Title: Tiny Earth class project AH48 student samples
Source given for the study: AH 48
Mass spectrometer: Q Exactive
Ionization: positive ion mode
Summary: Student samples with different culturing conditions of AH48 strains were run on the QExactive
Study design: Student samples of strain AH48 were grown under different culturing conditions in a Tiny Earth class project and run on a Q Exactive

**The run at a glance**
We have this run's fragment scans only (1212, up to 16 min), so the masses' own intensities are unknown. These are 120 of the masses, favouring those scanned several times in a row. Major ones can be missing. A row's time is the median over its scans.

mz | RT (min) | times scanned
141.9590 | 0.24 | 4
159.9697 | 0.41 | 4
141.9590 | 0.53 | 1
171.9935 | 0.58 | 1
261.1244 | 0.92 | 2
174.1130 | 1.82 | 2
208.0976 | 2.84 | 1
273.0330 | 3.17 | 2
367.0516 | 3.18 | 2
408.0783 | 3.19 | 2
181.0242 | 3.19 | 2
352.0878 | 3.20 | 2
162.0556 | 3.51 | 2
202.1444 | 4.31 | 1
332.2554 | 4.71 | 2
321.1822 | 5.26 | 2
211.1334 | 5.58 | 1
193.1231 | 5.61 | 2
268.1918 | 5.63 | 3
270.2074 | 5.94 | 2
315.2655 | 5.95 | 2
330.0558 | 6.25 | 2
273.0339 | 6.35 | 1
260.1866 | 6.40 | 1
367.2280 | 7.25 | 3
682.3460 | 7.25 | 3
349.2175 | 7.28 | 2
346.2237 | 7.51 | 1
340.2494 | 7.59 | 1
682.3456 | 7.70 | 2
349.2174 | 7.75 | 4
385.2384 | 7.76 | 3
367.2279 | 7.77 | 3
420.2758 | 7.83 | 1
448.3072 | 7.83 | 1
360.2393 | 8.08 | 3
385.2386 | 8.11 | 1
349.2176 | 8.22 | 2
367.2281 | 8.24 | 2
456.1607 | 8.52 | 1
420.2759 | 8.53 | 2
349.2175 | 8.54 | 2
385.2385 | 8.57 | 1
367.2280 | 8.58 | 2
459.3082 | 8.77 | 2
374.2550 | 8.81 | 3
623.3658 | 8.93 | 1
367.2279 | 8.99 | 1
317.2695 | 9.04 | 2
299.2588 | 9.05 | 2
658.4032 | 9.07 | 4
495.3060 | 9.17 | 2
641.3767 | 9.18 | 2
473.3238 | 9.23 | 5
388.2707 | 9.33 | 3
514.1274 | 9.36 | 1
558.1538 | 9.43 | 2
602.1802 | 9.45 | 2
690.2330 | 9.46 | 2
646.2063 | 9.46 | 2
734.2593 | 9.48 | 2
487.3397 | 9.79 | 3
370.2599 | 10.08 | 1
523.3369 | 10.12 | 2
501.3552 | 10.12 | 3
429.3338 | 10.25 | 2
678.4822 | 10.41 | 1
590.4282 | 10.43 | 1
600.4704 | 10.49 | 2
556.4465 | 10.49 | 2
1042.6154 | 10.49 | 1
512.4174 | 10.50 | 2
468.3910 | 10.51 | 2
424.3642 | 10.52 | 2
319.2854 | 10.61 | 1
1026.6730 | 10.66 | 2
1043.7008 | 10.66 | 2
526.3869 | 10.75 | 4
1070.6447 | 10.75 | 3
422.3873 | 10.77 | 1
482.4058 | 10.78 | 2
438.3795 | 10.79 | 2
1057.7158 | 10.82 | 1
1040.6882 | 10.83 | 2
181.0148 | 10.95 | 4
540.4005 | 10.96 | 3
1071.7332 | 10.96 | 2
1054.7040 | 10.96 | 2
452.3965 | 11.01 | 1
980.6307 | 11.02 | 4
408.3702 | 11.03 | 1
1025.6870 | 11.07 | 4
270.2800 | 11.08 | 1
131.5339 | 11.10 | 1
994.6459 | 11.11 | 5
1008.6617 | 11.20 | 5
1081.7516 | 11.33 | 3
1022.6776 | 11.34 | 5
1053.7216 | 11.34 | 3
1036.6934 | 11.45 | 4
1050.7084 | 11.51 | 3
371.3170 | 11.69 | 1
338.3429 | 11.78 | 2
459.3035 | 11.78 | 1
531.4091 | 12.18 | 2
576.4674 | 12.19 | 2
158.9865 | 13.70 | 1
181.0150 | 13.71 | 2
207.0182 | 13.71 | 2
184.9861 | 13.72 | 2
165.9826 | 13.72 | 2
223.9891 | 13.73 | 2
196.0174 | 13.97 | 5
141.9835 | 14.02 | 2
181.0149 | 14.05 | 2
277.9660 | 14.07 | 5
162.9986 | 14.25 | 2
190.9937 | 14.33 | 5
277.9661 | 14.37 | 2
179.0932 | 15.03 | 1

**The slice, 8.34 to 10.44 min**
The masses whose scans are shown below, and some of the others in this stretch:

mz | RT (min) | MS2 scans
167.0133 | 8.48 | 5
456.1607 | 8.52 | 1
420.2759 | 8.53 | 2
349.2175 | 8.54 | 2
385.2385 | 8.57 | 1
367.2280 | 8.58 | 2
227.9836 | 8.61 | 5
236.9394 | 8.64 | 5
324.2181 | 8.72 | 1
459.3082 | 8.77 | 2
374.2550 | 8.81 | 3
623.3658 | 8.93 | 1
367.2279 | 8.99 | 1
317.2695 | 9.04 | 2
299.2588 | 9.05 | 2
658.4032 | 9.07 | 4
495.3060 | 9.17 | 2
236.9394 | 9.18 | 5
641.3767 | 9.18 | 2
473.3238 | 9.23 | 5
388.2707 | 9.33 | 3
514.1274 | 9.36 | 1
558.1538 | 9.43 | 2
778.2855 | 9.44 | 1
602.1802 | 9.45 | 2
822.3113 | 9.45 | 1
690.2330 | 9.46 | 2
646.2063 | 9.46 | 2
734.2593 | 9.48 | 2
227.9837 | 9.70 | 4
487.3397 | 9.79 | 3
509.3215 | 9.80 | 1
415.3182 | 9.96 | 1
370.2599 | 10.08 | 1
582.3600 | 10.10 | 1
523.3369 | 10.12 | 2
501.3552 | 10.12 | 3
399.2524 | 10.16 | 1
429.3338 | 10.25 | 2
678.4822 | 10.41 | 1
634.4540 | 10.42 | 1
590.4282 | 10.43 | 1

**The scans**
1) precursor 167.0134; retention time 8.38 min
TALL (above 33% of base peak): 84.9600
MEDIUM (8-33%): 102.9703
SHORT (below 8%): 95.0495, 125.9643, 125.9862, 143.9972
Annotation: Likely inorganic or metal-containing ion. (p = 0.80)

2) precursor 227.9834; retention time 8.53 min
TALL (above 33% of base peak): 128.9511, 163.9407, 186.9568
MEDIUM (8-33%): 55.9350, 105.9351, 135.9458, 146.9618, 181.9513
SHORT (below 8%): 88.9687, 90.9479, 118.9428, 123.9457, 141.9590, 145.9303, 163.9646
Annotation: Likely inorganic or metal-containing ion. (p = 0.80)

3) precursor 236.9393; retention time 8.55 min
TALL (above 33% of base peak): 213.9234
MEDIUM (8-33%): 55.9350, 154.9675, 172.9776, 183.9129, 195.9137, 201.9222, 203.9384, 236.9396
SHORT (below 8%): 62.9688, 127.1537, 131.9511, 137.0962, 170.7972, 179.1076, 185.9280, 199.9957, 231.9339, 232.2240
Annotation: Likely inorganic or metal-containing ion. (p = 0.80)

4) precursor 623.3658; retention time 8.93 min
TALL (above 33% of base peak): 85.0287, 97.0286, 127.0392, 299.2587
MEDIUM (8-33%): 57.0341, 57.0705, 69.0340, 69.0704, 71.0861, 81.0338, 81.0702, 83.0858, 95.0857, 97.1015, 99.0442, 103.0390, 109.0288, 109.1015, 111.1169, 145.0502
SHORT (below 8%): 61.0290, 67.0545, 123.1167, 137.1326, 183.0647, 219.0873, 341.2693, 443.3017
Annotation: Precursor loses C12H20O10 to 299.2587. Best ion formula, uncertain: C30H55O13+.

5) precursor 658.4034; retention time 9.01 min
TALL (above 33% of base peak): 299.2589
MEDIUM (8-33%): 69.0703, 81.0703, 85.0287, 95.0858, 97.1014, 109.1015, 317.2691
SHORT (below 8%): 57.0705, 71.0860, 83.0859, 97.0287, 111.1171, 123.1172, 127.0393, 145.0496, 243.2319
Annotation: Best ion formula, uncertain: C30H60NO14+.

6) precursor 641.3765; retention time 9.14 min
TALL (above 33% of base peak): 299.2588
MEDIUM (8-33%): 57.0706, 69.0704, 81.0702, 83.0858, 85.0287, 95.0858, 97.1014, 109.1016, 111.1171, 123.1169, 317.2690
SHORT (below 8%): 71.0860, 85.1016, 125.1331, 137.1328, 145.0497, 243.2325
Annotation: Precursor loses C12H20O10 to 317.2690. Best ion formula, uncertain: C30H57O14+.

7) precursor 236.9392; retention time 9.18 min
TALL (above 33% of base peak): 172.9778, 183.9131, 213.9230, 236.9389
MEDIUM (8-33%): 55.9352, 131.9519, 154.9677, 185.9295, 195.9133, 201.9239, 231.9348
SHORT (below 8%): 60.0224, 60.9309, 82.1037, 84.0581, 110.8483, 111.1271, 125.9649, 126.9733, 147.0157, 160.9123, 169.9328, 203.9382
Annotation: Likely inorganic or metal-containing ion. (p = 0.80)

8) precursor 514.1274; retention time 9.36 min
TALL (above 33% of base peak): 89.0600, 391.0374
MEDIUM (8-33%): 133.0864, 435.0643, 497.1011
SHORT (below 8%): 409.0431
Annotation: Precursor loses NH3 to 497.1011. Ranked ion formulas (unconfirmed): C22H25N3NaO8S+ 0.70. If right, neutral C22H25N3O8S, [M+Na]+.

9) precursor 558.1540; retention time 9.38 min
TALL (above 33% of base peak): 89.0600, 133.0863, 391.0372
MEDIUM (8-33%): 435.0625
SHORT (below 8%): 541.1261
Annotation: No confident match or formula.

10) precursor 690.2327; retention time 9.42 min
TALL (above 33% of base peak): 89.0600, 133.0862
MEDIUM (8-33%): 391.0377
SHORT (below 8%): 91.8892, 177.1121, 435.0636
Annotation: Not annotated.

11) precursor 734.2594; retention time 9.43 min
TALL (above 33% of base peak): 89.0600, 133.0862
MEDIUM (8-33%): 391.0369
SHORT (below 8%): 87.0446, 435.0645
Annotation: Unknown.

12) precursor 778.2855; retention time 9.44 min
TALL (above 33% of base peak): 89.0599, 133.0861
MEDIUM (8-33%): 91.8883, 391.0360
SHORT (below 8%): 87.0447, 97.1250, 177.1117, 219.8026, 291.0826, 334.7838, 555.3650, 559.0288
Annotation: Unassigned.

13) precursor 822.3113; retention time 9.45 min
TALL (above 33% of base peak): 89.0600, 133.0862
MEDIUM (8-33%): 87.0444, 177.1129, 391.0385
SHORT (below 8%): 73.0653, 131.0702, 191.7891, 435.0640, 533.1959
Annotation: Unassigned.

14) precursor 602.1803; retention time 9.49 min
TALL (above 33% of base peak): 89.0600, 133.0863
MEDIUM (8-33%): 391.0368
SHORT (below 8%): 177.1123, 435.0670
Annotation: Unknown.

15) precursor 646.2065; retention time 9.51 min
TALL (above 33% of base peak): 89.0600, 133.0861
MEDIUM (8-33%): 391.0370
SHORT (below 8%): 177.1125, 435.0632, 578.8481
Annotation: Not annotated.

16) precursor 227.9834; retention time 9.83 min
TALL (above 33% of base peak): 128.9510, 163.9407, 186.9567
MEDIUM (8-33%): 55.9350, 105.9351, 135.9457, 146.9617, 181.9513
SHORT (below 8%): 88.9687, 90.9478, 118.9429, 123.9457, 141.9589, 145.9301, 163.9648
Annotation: Likely inorganic or metal-containing ion. (p = 0.80)

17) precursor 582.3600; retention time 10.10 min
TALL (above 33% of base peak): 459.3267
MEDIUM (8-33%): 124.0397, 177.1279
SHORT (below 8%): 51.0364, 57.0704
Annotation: Ranked ion formulas (unconfirmed): C38H48NO4+ 0.58.

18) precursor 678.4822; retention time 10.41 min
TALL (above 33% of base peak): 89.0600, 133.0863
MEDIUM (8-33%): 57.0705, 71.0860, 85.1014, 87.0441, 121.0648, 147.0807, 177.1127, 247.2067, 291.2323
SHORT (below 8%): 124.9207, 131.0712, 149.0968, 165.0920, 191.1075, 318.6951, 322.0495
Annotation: C35H68NO11+; most likely C35H64O11 as [M+NH4]+. No structure assigned. (p = 0.99). Class: Phenol ethers.
Possible structures for C35H64O11 [M+NH4]+ (probability):
CCCCCCCCCc1ccc(OCCOCCOCCOCCOCCOCCOCCOCCOCCOCCO)cc1: 29%
CCCCCCC(C)(C)c1ccc(OCCOCCOCCOCCOCCOCCOCCOCCOCCOCCO)cc1: 14%
CC(C)C(C)CC(C)(C)c1ccc(OCCOCCOCCOCCOCCOCCOCCOCCOCCOCCO)cc1: 6%
CC(C)CCCCCCc1ccc(OCCOCCOCCOCCOCCOCCOCCOCCOCCOCCO)cc1: 3%
other: 48%

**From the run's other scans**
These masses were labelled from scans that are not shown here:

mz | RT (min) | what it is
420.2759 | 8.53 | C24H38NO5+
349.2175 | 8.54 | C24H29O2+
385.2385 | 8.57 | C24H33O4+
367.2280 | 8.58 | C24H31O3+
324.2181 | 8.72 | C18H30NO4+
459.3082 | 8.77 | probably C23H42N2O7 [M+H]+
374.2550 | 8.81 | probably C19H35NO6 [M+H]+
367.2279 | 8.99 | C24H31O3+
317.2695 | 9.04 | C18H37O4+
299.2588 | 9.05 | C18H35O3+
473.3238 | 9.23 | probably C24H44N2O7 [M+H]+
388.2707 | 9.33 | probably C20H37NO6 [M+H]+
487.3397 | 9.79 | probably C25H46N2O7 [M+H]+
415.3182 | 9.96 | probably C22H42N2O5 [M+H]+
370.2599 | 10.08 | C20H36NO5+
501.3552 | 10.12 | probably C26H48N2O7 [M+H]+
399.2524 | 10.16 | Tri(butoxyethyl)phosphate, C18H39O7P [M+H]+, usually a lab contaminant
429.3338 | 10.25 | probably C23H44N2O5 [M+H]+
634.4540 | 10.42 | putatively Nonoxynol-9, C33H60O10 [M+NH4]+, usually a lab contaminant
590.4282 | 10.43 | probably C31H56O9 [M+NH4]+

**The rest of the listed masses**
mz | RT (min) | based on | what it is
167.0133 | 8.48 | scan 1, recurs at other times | probably an inorganic or metal-containing ion (perhaps background, or a peak's tail)
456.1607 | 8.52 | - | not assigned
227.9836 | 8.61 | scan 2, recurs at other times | probably an inorganic or metal-containing ion (perhaps background, or a peak's tail)
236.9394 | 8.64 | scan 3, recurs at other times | probably an inorganic or metal-containing ion (perhaps background, or a peak's tail)
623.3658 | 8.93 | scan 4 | tentatively C30H55O13+
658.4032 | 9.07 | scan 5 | tentatively C30H60NO14+
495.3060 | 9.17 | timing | probably [M+Na]+ of the molecule that gives 473.3238 (C24H44N2O7)
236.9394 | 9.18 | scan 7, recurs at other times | probably an inorganic or metal-containing ion (perhaps background, or a peak's tail)
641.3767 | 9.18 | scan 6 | tentatively C30H57O14+
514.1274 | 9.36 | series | likely an ethoxylated polymer, one of a series with steps of C2H4O
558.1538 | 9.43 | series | likely an ethoxylated polymer, one of a series with steps of C2H4O
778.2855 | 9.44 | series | likely an ethoxylated polymer, one of a series with steps of C2H4O
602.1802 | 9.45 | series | likely an ethoxylated polymer, one of a series with steps of C2H4O
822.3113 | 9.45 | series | likely an ethoxylated polymer, one of a series with steps of C2H4O
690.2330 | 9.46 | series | likely an ethoxylated polymer, one of a series with steps of C2H4O
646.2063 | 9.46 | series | likely an ethoxylated polymer, one of a series with steps of C2H4O
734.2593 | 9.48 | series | likely an ethoxylated polymer, one of a series with steps of C2H4O
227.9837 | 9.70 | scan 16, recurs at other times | probably an inorganic or metal-containing ion (perhaps background, or a peak's tail)
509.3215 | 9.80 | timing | probably [M+Na]+ of the molecule that gives 487.3397 (C25H46N2O7)
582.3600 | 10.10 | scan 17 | not assigned
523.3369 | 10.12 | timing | probably [M+Na]+ of the molecule that gives 501.3552 (C26H48N2O7)
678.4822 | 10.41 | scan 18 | probably C35H64O11 [M+NH4]+

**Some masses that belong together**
- At 9.23 min, 2 masses probably come from one molecule, C24H44N2O7: 473.3238 [M+H]+ and 495.3060 [M+Na]+.
- At 9.79 min, 2 masses probably come from one molecule, C25H46N2O7: 487.3397 [M+H]+ and 509.3215 [M+Na]+.
- At 10.12 min, 2 masses probably come from one molecule, C26H48N2O7: 501.3552 [M+H]+ and 523.3369 [M+Na]+.